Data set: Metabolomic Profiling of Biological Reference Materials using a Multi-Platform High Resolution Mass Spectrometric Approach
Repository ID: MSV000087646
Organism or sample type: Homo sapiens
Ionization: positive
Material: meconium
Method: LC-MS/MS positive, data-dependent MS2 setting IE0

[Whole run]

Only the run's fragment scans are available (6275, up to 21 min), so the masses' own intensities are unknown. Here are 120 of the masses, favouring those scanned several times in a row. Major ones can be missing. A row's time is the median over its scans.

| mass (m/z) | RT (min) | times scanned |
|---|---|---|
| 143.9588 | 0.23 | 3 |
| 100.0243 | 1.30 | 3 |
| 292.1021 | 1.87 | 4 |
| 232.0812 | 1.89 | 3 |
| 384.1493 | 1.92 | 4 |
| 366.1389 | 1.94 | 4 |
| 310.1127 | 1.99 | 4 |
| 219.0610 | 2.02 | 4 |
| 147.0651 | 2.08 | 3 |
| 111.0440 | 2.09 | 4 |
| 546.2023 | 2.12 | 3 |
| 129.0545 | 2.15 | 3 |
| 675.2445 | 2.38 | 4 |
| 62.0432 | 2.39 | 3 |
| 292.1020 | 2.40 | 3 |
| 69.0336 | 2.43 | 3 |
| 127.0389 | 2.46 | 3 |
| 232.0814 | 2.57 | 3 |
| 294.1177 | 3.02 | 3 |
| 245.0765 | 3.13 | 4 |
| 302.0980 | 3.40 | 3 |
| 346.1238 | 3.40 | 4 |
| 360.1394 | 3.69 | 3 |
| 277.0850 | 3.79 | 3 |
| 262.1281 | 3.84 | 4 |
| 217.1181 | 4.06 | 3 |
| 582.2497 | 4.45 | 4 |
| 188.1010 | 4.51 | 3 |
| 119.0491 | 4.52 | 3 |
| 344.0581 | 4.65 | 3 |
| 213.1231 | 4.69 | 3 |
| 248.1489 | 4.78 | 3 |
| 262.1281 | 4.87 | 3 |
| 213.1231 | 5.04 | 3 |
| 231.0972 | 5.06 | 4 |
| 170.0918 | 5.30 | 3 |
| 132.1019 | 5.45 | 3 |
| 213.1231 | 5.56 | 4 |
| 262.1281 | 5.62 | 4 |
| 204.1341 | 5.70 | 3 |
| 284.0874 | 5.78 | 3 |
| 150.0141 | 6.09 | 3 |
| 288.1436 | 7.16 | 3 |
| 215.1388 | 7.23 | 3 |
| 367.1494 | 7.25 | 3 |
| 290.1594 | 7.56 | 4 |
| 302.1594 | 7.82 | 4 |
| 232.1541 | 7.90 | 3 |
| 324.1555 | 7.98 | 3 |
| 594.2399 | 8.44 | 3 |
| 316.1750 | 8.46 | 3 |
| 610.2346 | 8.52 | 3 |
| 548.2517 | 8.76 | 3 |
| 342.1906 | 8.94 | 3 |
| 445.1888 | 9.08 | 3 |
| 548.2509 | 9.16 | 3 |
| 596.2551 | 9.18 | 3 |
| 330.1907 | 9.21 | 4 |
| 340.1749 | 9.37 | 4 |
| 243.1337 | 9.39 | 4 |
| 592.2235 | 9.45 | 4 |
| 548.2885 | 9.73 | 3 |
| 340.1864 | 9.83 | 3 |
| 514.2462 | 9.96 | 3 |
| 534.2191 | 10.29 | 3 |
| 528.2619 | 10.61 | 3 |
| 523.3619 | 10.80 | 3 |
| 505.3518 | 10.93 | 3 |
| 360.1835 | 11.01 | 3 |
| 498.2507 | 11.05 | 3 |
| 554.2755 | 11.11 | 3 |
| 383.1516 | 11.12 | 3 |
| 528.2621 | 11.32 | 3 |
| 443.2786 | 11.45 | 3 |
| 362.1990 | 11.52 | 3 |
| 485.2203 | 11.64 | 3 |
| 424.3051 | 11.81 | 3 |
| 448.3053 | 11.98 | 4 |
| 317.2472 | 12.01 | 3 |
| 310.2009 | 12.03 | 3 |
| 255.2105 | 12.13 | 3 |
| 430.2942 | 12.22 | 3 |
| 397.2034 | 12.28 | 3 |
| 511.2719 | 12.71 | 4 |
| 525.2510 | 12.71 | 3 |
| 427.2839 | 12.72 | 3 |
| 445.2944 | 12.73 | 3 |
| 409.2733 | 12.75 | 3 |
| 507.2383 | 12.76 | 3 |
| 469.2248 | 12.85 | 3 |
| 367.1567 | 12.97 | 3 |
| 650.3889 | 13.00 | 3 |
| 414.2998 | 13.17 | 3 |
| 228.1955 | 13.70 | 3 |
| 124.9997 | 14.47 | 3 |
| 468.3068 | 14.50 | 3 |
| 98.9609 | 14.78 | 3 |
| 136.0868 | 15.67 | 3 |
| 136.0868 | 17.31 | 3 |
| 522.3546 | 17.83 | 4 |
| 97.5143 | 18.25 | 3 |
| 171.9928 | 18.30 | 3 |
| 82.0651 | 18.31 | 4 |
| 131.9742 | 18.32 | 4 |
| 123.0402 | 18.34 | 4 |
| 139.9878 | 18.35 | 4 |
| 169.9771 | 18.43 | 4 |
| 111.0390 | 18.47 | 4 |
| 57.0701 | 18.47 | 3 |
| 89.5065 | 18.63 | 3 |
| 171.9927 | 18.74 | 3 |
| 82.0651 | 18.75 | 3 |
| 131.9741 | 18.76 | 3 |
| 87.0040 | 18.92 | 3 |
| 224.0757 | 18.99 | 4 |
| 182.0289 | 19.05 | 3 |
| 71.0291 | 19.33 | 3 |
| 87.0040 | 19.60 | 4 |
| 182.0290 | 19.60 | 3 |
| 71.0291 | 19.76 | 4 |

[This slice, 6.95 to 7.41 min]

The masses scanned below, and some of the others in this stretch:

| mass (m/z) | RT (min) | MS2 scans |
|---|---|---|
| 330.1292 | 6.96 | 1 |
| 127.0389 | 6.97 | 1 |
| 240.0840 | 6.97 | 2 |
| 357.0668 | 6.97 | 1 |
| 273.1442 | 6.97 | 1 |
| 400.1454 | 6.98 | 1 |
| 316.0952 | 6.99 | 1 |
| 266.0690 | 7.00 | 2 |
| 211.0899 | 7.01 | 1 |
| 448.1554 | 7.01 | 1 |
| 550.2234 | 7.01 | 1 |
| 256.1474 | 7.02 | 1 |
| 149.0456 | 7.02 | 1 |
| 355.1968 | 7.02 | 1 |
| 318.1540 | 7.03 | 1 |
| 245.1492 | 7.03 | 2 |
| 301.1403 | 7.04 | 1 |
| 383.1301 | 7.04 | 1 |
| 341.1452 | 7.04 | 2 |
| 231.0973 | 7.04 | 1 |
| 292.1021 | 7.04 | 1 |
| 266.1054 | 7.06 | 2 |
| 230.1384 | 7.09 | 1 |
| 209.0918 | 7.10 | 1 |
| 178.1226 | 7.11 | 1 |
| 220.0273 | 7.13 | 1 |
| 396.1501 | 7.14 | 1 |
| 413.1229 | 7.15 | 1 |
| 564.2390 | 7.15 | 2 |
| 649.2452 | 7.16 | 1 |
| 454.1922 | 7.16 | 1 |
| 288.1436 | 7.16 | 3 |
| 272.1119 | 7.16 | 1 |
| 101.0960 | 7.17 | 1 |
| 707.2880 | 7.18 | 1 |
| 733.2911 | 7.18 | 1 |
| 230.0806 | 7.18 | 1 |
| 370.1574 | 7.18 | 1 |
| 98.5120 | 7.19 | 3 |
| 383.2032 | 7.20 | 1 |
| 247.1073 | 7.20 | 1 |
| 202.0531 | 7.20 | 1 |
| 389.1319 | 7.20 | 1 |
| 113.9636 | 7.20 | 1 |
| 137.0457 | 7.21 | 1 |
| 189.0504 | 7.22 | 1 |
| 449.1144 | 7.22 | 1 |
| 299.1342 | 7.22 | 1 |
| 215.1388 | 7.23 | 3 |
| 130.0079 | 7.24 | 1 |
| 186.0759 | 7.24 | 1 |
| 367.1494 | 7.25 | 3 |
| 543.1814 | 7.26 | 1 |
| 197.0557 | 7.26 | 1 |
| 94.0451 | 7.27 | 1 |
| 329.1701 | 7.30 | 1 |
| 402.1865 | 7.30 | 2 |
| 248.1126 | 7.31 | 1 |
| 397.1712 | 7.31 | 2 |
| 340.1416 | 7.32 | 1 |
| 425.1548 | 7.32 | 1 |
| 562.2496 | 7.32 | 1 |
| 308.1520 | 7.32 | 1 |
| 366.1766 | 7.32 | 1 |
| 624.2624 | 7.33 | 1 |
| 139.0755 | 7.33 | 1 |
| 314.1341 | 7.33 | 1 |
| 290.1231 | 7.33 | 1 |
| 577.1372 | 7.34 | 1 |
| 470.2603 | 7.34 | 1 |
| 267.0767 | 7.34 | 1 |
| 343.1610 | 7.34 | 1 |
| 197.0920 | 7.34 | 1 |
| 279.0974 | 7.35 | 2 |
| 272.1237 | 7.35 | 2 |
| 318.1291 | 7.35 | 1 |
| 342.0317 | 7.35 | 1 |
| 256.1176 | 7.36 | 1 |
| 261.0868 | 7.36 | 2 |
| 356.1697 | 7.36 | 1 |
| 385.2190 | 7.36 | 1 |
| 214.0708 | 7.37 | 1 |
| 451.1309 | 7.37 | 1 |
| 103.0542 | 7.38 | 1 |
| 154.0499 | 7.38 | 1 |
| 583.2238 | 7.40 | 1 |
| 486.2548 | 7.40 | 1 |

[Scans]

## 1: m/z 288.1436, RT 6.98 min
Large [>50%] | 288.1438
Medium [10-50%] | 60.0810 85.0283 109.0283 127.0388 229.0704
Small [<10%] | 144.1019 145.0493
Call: Composition C13H22NO6+; not identified further. Confidence 1.00. Class: Fatty Acyls.
Annotated peaks:
60.0810: C3H10N+
85.0283: C4H5O2+
109.0283: C6H5O2+
127.0388: C6H7O3+
144.1019: C7H14NO2+
145.0493: C6H9O4+
229.0704: C10H13O6+
288.1438: precursor

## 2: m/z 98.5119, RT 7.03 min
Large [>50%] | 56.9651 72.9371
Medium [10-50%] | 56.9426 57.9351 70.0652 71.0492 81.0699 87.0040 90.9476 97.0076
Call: Unknown.

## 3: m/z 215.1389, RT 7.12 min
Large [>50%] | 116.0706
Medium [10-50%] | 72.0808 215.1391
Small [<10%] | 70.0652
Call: Likely Valylproline, CC(C)C(N)C(=O)N1CCCC1C(=O)O or a close isomer (C10H18N2O3, [M+H]+). Confidence 0.77. Class: Carboxylic acids and derivatives.
Annotated peaks:
70.0652: C4H8N+
72.0808: C4H10N+
116.0706: C5H10NO2+
215.1391: precursor

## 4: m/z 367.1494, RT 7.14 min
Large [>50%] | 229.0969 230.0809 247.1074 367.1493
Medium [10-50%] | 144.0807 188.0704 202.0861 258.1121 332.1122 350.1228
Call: Composition C17H23N2O7+; not identified further. Confidence 1.00.
Annotated peaks:
144.0807: C10H10N+
188.0704: C11H10NO2+
202.0861: C12H12NO2+
229.0969: C13H13N2O2+
230.0809: C13H12NO3+
247.1074: C13H15N2O3+
258.1121: C15H16NO3+
332.1122: C17H18NO6+
350.1228: C17H20NO7+
367.1493: precursor

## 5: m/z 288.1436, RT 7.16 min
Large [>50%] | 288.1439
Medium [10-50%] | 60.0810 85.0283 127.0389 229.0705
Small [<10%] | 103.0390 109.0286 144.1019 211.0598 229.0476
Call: Composition C13H22NO6+; not identified further. Confidence 1.00. Class: Fatty Acyls.
Annotated peaks:
60.0810: C3H10N+
85.0283: C4H5O2+
103.0390: C4H7O3+
109.0286: C6H5O2+
127.0389: C6H7O3+
144.1019: C7H14NO2+
211.0598: C10H11O5+
229.0705: C10H13O6+
288.1439: precursor

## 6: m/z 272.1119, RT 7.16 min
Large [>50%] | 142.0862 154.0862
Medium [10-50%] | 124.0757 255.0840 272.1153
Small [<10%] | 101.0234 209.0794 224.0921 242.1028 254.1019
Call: Ion formula probably C12H18NO6+. Confidence 0.78.
Annotated peaks:
101.0234: C4H5O3+
124.0757: C7H10NO+
142.0862: C7H12NO2+
154.0862: C8H12NO2+
224.0921: C11H14NO4+
242.1028: C11H16NO5+
254.1019: C12H16NO5+
272.1153: precursor

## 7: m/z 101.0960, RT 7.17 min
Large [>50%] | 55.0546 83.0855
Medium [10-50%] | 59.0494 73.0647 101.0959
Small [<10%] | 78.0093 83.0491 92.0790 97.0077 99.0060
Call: Likely formula C6H12O ([M+H]+, ion C6H13O+). Confidence 0.78.
Annotated peaks:
55.0546: C4H7+
59.0494: C3H7O+
73.0647: C4H9O+
83.0855: C6H11+
101.0959: precursor

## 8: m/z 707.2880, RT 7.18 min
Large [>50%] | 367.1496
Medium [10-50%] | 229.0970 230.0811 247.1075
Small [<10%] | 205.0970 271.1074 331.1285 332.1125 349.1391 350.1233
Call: Tentative formulas, best first: C30H47N2O17+ 0.10.

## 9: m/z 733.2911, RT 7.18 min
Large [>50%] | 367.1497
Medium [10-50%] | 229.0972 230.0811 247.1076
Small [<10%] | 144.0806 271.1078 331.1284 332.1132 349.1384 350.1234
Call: Likely formula C17H22N2O7 ([2M+H]+, ion C34H45N4O14+). Another ion of the same compound would help confirm this. Confidence 0.83.
Annotated peaks:
144.0806: C10H10N+
229.0972: C13H13N2O2+
230.0811: C13H12NO3+
247.1076: C13H15N2O3+
271.1078: C15H15N2O3+
331.1284: C17H19N2O5+
332.1132: C17H18NO6+
349.1384: C17H21N2O6+
350.1234: C17H20NO7+
367.1497: C17H23N2O7+

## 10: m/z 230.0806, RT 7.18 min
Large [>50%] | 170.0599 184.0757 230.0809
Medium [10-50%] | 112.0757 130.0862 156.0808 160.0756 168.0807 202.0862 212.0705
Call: Precursor ion composition C13H12NO3+; no structure assigned.
Annotated peaks:
156.0808: C11H10N+
160.0756: C10H10NO+
168.0807: C12H10N+
170.0599: C11H8NO+
184.0757: C12H10NO+
202.0862: C12H12NO2+
212.0705: C13H10NO2+
230.0809: precursor

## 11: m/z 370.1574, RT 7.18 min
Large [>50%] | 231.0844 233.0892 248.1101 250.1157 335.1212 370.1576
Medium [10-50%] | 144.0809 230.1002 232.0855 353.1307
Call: Mass differences fit NH3 to 353.1307, H2O + NH3 to 335.1212. Fragments with one fitting formula: 144.0809 C10H10N+. Tentative formulas, best first: C14H25N3NaO7+ 0.29.

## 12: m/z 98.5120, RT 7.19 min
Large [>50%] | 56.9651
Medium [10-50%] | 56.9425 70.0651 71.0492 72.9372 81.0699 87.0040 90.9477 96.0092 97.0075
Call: No confident match or formula.

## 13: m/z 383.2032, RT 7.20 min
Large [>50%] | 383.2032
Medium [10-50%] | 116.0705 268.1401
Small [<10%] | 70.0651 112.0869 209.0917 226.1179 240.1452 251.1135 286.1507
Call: Likely formula C16H26N6O5 ([M+H]+, ion C16H27N6O5+). Confidence 0.98. Class: Polypeptides.
Annotated peaks:
70.0651: C4H8N+
112.0869: C5H10N3+
116.0705: C5H10NO2+
209.0917: C10H13N2O3+
226.1179: C10H16N3O3+
240.1452: C10H18N5O2+
251.1135: C11H15N4O3+
268.1401: C11H18N5O3+
286.1507: C11H20N5O4+
383.2032: precursor

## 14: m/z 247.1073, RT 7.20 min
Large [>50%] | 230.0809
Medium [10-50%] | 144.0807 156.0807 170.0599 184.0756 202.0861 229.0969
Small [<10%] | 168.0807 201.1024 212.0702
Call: Composition C13H15N2O3+; not identified further. Confidence 1.00.
Annotated peaks:
144.0807: C10H10N+
156.0807: C11H10N+
168.0807: C12H10N+
170.0599: C11H8NO+
184.0756: C12H10NO+
201.1024: C12H13N2O+
202.0861: C12H12NO2+
212.0702: C13H10NO2+
229.0969: C13H13N2O2+
230.0809: C13H12NO3+

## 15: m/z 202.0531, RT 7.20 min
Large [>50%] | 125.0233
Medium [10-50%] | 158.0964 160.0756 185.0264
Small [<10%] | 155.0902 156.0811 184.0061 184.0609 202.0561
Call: Ion formula probably C8H12NO3S+. Confidence 0.82.
Annotated peaks:
125.0233: C6H5O3+
185.0264: C8H9O3S+

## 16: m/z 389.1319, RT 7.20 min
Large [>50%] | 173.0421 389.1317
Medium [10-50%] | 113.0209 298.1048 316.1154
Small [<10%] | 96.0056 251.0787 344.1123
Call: Appears at about the same time as scan 9, and together they fit one molecule, C17H22N2O7, as [2M+H]+ there and [M+Na]+ here. So this ion is probably C17H22N2NaO7+.
Chance of each structure for C17H22N2O7 [M+Na]+:
O=C(O)C1Cc2c([nH]c3ccccc23)C(C(O)C(O)C(O)C(O)CO)N1, p=49%
Tryptophan 2-C-mannoside, NC(Cc1c(C2OC(CO)C(O)C(O)C2O)[nH]c2ccccc12)C(=O)O, p=15%
CCC(O)C(O)(O)C(O)(O)C1NC(C(=O)O)Cc2c1[nH]c1ccccc21, p=4%
something else, p=32%
Annotated peaks:
113.0209: C3H6NaO3+
173.0421: C5H10NaO5+
251.0787: C13H12N2NaO2+
298.1048: C15H17NNaO4+
316.1154: C15H19NNaO5+
389.1317: precursor

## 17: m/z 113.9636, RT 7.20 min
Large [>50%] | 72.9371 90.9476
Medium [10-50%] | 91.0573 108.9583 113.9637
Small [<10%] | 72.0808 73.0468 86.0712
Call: Reads as iron adduct ion (FeC2H4NO+). Confidence 0.97.

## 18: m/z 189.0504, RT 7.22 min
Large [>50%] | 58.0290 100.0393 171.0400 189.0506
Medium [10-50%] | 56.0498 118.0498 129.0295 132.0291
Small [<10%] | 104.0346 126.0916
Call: Composition C6H9N2O5+; not identified further. Confidence 1.00.
Annotated peaks:
56.0498: C3H6N+
58.0290: C2H4NO+
100.0393: C4H6NO2+
104.0346: C3H6NO3+
118.0498: C4H8NO3+
129.0295: C4H5N2O3+
132.0291: C4H6NO4+
171.0400: C6H7N2O4+
189.0506: precursor

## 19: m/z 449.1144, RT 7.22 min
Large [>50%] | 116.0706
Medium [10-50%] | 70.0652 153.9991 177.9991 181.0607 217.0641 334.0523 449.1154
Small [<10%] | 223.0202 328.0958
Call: Fragments with one fitting formula: 116.0706 C5H10NO2+, 70.0652 C4H8N+.

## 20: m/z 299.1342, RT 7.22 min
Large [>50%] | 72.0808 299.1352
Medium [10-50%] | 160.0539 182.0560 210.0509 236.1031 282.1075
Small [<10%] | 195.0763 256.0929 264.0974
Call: Ion formula probably C12H19N4O5+. Confidence 0.79.
Annotated peaks:
72.0808: C4H10N+
182.0560: C7H8N3O3+
195.0763: C9H11N2O3+
210.0509: C8H8N3O4+
236.1031: C11H14N3O3+
256.0929: C10H14N3O5+
264.0974: C12H14N3O4+
282.1075: C12H16N3O5+
299.1352: precursor

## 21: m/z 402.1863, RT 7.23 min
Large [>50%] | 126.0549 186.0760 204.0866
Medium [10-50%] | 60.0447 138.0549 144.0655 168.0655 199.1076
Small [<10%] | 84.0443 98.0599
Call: Likely formula C17H27N3O8 ([M+H]+, ion C17H28N3O8+). Confidence 0.83. Class: Organooxygen compounds.
Annotated peaks:
60.0447: C2H6NO+
84.0443: C4H6NO+
98.0599: C5H8NO+
126.0549: C6H8NO2+
138.0549: C7H8NO2+
144.0655: C6H10NO3+
168.0655: C8H10NO3+
186.0760: C8H12NO4+
199.1076: C9H15N2O3+
204.0866: C8H14NO5+

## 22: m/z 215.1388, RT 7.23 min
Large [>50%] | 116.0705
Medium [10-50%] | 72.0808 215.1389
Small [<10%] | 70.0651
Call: Likely Valylproline, CC(C)C(N)C(=O)N1CCCC1C(=O)O or a close isomer (C10H18N2O3, [M+H]+). Confidence 0.77. Class: Carboxylic acids and derivatives.
Annotated peaks:
70.0651: C4H8N+
72.0808: C4H10N+
116.0705: C5H10NO2+
215.1389: precursor

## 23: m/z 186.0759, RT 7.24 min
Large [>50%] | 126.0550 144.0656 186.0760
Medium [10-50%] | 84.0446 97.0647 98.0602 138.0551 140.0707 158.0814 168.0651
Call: Composition C8H12NO4+; not identified further. Confidence 1.00.
Annotated peaks:
84.0446: C4H6NO+
97.0647: C6H9O+
98.0602: C5H8NO+
126.0550: C6H8NO2+
138.0551: C7H8NO2+
140.0707: C7H10NO2+
144.0656: C6H10NO3+
158.0814: C7H12NO3+
168.0651: C8H10NO3+
186.0760: precursor

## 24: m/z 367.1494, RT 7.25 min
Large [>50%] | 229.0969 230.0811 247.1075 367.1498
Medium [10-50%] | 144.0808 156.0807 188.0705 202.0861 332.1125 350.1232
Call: Comes out with scan 9, and the two masses fit one molecule, C17H22N2O7, as [2M+H]+ there and [M+H]+ here. Likely 1-beta-D-Glucopyranosyl-L-tryptophan, NC(Cc1cn(C2OC(CO)C(O)C(O)C2O)c2ccccc12)C(=O)O or a close isomer (C17H22N2O7, [M+H]+). Confidence 0.74.
Annotated peaks:
144.0808: C10H10N+
156.0807: C11H10N+
188.0705: C11H10NO2+
202.0861: C12H12NO2+
229.0969: C13H13N2O2+
230.0811: C13H12NO3+
247.1075: C13H15N2O3+
332.1125: C17H18NO6+
350.1232: C17H20NO7+
367.1498: precursor

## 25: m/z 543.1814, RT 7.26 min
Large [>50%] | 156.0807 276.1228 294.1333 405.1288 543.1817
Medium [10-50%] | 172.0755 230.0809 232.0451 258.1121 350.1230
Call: C23H31N2O13+ fits the precursor's mass; [M+H]+ of C23H30N2O13. Structure not assigned.
Annotated peaks:
156.0807: C11H10N+
172.0755: C11H10NO+
230.0809: C13H12NO3+
232.0451: C8H10NO7+
258.1121: C15H16NO3+
276.1228: C15H18NO4+
294.1333: C15H20NO5+
350.1230: C17H20NO7+
405.1288: C19H21N2O8+
543.1817: precursor

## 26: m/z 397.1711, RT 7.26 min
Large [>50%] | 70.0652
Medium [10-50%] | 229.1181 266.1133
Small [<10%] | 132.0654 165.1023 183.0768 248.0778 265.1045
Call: Likely formula C17H24N4O7 ([M+H]+, ion C17H25N4O7+). Confidence 0.97.
Chance of each structure for C17H24N4O7 [M+H]+:
O=C1CCC(C(=O)NCC(=O)N2CCCC2C(=O)N2CC(O)CC2C(=O)O)N1 (in silico), p=17%
something else, p=83%
Annotated peaks:
70.0652: C4H8N+
132.0654: C5H10NO3+
165.1023: C9H13N2O+
183.0768: C8H11N2O3+
229.1181: C10H17N2O4+
266.1133: C12H16N3O4+

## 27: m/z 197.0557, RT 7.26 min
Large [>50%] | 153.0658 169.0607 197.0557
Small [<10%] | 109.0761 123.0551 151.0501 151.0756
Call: Likely formula C8H8N2O4 ([M+H]+, ion C8H9N2O4+). Confidence 0.90.
Annotated peaks:
109.0761: C6H9N2+
123.0551: C6H7N2O+
151.0501: C7H7N2O2+
153.0658: C7H9N2O2+
169.0607: C7H9N2O3+
197.0557: precursor

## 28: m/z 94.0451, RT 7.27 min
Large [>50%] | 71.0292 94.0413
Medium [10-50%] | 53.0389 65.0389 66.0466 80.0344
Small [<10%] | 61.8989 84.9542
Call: Unassigned.

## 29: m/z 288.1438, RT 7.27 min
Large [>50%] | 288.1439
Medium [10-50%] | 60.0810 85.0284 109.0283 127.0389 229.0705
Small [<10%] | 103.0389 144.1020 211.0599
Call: Composition C13H22NO6+; not identified further. Confidence 1.00. Class: Fatty Acyls.
Annotated peaks:
60.0810: C3H10N+
85.0284: C4H5O2+
103.0389: C4H7O3+
109.0283: C6H5O2+
127.0389: C6H7O3+
144.1020: C7H14NO2+
211.0599: C10H11O5+
229.0705: C10H13O6+
288.1439: precursor

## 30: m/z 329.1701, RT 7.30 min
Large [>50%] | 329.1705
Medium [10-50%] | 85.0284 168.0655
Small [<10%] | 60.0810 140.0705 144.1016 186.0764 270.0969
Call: Likely formula C15H24N2O6 ([M+H]+, ion C15H25N2O6+). Confidence 0.84.
Annotated peaks:
60.0810: C3H10N+
85.0284: C4H5O2+
140.0705: C7H10NO2+
144.1016: C7H14NO2+
168.0655: C8H10NO3+
186.0764: C8H12NO4+
270.0969: C12H16NO6+
329.1705: precursor

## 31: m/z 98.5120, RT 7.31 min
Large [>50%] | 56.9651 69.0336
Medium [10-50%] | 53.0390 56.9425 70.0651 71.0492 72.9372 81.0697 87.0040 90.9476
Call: Not annotated.

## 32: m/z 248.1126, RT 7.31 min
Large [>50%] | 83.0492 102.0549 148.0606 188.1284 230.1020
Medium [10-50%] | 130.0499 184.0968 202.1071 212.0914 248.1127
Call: Likely formula C10H17NO6 ([M+H]+, ion C10H18NO6+). Confidence 0.97. Class: Carboxylic acids and derivatives.
Chance of each structure for C10H17NO6 [M+H]+:
2-[(3-hydroxy-3-methylbutanoyl)amino]pentanedioic acid, CC(C)(O)CC(=O)NC(CCC(=O)O)C(=O)O, p=18%
CC(O)CCC(=O)NC(CCC(=O)O)C(=O)O (in silico), p=7%
3-hydroxypentanoyl glutamic acid, CCC(O)CC(=O)NC(CCC(=O)O)C(=O)O (in silico), p=3%
something else, p=72%
Annotated peaks:
83.0492: C5H7O+
102.0549: C4H8NO2+
130.0499: C5H8NO3+
148.0606: C5H10NO4+
184.0968: C9H14NO3+
202.1071: C9H16NO4+
212.0914: C10H14NO4+
230.1020: C10H16NO5+
248.1127: precursor

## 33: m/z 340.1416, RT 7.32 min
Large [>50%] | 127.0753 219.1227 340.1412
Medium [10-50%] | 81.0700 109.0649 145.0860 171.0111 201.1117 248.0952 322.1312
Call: Mass differences fit H2O to 322.1312. Tentative formulas, best first: C13H26NO7S+ 0.65. Assuming C13H26NO7S+: assigned ions: 322.1312 C13H24NO6S+, 248.0952 C10H18NO4S+, 219.1227 C10H19O5+, 201.1117 C10H17O4+, 171.0111 C7H7O3S+, 145.0860 C7H13O3+, 127.0753 C7H11O2+, 109.0649 C7H9O+, 81.0700 C6H9+.

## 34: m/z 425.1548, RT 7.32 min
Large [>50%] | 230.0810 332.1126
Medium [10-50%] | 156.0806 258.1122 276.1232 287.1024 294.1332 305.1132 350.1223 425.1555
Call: Likely formula C19H24N2O9 ([M+H]+, ion C19H25N2O9+). Confidence 0.99.
Chance of each structure for C19H24N2O9 [M+H]+:
O=C(O)CNC(Cc1c(C2OC(CO)C(O)C(O)C2O)[nH]c2ccccc12)C(=O)O (in silico), p=14%
something else, p=86%
Annotated peaks:
156.0806: C11H10N+
230.0810: C13H12NO3+
258.1122: C15H16NO3+
276.1232: C15H18NO4+
287.1024: C15H15N2O4+
294.1332: C15H20NO5+
305.1132: C15H17N2O5+
332.1126: C17H18NO6+
350.1223: C17H20NO7+
425.1555: precursor

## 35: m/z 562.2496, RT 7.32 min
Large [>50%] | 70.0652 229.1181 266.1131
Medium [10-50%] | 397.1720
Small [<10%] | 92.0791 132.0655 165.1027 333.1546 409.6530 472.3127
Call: Fragments with one fitting formula: 165.1027 C9H13N2O+, 132.0655 C5H10NO3+, 70.0652 C4H8N+. Possible markers: 70.0652 (proline immonium). Tentative formulas, best first: C26H36N5O9+ 0.12.

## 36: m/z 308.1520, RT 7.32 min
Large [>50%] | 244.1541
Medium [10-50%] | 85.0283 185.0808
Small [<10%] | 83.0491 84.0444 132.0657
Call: Tentative formulas, best first: C13H26NO5S+ 0.77. If right, neutral C13H25NO5S, [M+H]+. Assuming C13H26NO5S+: fragments: 244.1541 C12H22NO4+, 185.0808 C9H13O4+, 85.0283 C4H5O2+.

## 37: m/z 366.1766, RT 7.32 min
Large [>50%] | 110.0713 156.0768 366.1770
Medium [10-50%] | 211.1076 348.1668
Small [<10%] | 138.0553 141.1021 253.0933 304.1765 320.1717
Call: Likely formula C16H23N5O5 ([M+H]+, ion C16H24N5O5+). Confidence 0.95. Class: Carboxylic acids and derivatives.
Annotated peaks:
110.0713: C5H8N3+
141.1021: C7H13N2O+
156.0768: C6H10N3O2+
211.1076: C10H15N2O3+
304.1765: C15H22N5O2+
320.1717: C15H22N5O3+
348.1668: C16H22N5O4+
366.1770: precursor

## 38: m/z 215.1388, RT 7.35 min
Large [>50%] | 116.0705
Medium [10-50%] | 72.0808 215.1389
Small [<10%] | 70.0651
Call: Likely Valylproline, CC(C)C(N)C(=O)N1CCCC1C(=O)O or a close isomer (C10H18N2O3, [M+H]+). Confidence 0.77. Class: Carboxylic acids and derivatives.
Annotated peaks:
70.0651: C4H8N+
72.0808: C4H10N+
116.0705: C5H10NO2+
215.1389: precursor

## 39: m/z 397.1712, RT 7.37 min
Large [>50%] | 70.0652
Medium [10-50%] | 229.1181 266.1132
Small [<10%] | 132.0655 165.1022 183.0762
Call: Likely formula C17H24N4O7 ([M+H]+, ion C17H25N4O7+). Confidence 0.97.
Chance of each structure for C17H24N4O7 [M+H]+:
O=C1CCC(C(=O)NCC(=O)N2CCCC2C(=O)N2CC(O)CC2C(=O)O)N1 (in silico), p=17%
something else, p=83%
Annotated peaks:
70.0652: C4H8N+
132.0655: C5H10NO3+
183.0762: C8H11N2O3+
229.1181: C10H17N2O4+
266.1132: C12H16N3O4+

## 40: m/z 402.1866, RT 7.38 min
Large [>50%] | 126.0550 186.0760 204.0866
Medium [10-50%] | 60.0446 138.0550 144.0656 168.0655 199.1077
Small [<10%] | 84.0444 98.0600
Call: Likely formula C17H27N3O8 ([M+H]+, ion C17H28N3O8+). Confidence 0.83. Class: Organooxygen compounds.
Annotated peaks:
60.0446: C2H6NO+
84.0444: C4H6NO+
98.0600: C5H8NO+
126.0550: C6H8NO2+
138.0550: C7H8NO2+
144.0656: C6H10NO3+
168.0655: C8H10NO3+
186.0760: C8H12NO4+
199.1077: C9H15N2O3+
204.0866: C8H14NO5+

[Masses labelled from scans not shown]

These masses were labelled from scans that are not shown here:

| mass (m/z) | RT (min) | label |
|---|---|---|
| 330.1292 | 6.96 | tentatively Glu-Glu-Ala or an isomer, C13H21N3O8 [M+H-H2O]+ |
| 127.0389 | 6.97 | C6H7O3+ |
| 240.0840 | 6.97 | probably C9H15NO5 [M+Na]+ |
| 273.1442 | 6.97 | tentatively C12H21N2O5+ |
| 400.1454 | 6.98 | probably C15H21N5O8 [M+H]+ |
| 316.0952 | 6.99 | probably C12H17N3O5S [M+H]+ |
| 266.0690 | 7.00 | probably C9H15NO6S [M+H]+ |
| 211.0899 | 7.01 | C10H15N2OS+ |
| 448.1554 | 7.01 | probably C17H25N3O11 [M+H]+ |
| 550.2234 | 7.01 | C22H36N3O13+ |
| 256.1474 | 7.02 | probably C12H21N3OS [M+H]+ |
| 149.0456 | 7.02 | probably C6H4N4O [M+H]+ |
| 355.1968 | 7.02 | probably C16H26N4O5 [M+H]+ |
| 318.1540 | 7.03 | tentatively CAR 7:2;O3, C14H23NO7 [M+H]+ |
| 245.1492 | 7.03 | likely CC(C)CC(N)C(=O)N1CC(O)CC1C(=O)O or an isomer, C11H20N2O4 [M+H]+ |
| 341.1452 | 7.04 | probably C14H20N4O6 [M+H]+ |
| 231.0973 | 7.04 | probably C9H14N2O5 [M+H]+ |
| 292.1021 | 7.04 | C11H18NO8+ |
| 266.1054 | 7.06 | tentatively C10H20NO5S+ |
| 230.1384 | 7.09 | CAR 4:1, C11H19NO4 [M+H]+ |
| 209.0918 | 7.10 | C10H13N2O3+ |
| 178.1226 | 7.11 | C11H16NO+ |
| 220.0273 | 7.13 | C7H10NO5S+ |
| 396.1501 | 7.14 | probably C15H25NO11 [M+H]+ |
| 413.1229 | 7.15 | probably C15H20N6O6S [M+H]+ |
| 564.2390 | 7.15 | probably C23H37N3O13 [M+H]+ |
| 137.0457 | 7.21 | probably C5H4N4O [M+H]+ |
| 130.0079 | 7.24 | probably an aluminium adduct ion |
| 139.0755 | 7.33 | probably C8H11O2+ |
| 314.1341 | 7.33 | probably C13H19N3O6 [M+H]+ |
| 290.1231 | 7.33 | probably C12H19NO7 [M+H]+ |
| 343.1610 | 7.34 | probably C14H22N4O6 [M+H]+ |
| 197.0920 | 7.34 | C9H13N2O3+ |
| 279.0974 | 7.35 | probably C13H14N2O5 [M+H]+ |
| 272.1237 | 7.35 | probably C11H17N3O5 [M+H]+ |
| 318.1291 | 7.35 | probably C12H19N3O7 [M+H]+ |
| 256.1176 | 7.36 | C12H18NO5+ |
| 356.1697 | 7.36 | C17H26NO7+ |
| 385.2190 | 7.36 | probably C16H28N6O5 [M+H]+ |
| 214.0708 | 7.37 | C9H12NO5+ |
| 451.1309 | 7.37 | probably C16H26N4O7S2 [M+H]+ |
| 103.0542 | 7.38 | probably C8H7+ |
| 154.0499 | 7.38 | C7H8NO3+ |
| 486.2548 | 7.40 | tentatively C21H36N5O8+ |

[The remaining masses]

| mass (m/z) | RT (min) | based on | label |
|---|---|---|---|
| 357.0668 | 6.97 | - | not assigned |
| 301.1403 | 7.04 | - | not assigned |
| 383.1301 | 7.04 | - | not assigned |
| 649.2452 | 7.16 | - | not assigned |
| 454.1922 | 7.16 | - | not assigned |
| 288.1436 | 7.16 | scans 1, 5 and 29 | C13H22NO6+ |
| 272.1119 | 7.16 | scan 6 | tentatively C12H18NO6+ |
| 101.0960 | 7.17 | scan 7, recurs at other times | probably C6H12O [M+H]+ (perhaps background, or a peak's tail) |
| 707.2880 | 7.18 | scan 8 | not assigned |
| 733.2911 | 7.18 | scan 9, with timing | probably [2M+H]+ of the molecule that gives 367.1494 (likely 1-beta-D-Glucopyranosyl-L-tryptophan or an isomer) |
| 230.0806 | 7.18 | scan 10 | C13H12NO3+ |
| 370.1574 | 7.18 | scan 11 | not assigned |
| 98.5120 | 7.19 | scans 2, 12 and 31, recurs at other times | not assigned (perhaps background, or a peak's tail) |
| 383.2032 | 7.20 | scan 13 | probably C16H26N6O5 [M+H]+ |
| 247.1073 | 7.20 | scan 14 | C13H15N2O3+ |
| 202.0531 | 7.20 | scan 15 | tentatively C8H12NO3S+ |
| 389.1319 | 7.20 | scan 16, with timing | probably [M+Na]+ of the molecule that gives 367.1494 (likely 1-beta-D-Glucopyranosyl-L-tryptophan or an isomer) |
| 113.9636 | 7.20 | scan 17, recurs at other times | probably an iron adduct ion (perhaps background, or a peak's tail) |
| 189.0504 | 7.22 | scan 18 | C6H9N2O5+ |
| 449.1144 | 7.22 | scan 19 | not assigned |
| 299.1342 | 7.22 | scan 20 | tentatively C12H19N4O5+ |
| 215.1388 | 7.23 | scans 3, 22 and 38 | likely Valylproline or an isomer, C10H18N2O3 [M+H]+ |
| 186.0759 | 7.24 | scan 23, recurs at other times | C8H12NO4+ (perhaps background, or a peak's tail) |
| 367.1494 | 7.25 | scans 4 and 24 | likely 1-beta-D-Glucopyranosyl-L-tryptophan or an isomer, C17H22N2O7 [M+H]+ |
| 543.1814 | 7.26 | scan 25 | probably C23H30N2O13 [M+H]+ |
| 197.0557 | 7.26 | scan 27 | probably C8H8N2O4 [M+H]+ |
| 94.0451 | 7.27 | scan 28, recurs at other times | not assigned (perhaps background, or a peak's tail) |
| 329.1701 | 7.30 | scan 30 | probably C15H24N2O6 [M+H]+ |
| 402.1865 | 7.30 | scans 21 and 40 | probably C17H27N3O8 [M+H]+ |
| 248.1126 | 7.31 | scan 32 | probably C10H17NO6 [M+H]+ |
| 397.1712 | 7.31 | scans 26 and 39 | probably C17H24N4O7 [M+H]+ |
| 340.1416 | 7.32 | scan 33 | not assigned |
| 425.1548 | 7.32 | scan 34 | probably C19H24N2O9 [M+H]+ |
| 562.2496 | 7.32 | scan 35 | not assigned |
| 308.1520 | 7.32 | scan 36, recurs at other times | not assigned (perhaps background, or a peak's tail) |
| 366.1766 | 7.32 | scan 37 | probably C16H23N5O5 [M+H]+ |
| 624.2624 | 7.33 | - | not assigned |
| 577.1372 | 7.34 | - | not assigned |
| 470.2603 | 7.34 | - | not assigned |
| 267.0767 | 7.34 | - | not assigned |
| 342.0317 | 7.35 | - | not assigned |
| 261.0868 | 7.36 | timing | probably [M+H-H2O]+ of the molecule that gives 279.0974 (C13H14N2O5) |
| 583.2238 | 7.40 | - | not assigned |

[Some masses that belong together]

- At 7.25 min, 3 masses probably come from one molecule, likely 1-beta-D-Glucopyranosyl-L-tryptophan or an isomer (C17H22N2O7): 367.1494 [M+H]+, 389.1319 [M+Na]+ and 733.2911 [2M+H]+.
- At 7.35 min, 2 masses probably come from one molecule, C13H14N2O5: 279.0974 [M+H]+ and 261.0868 [M+H-H2O]+.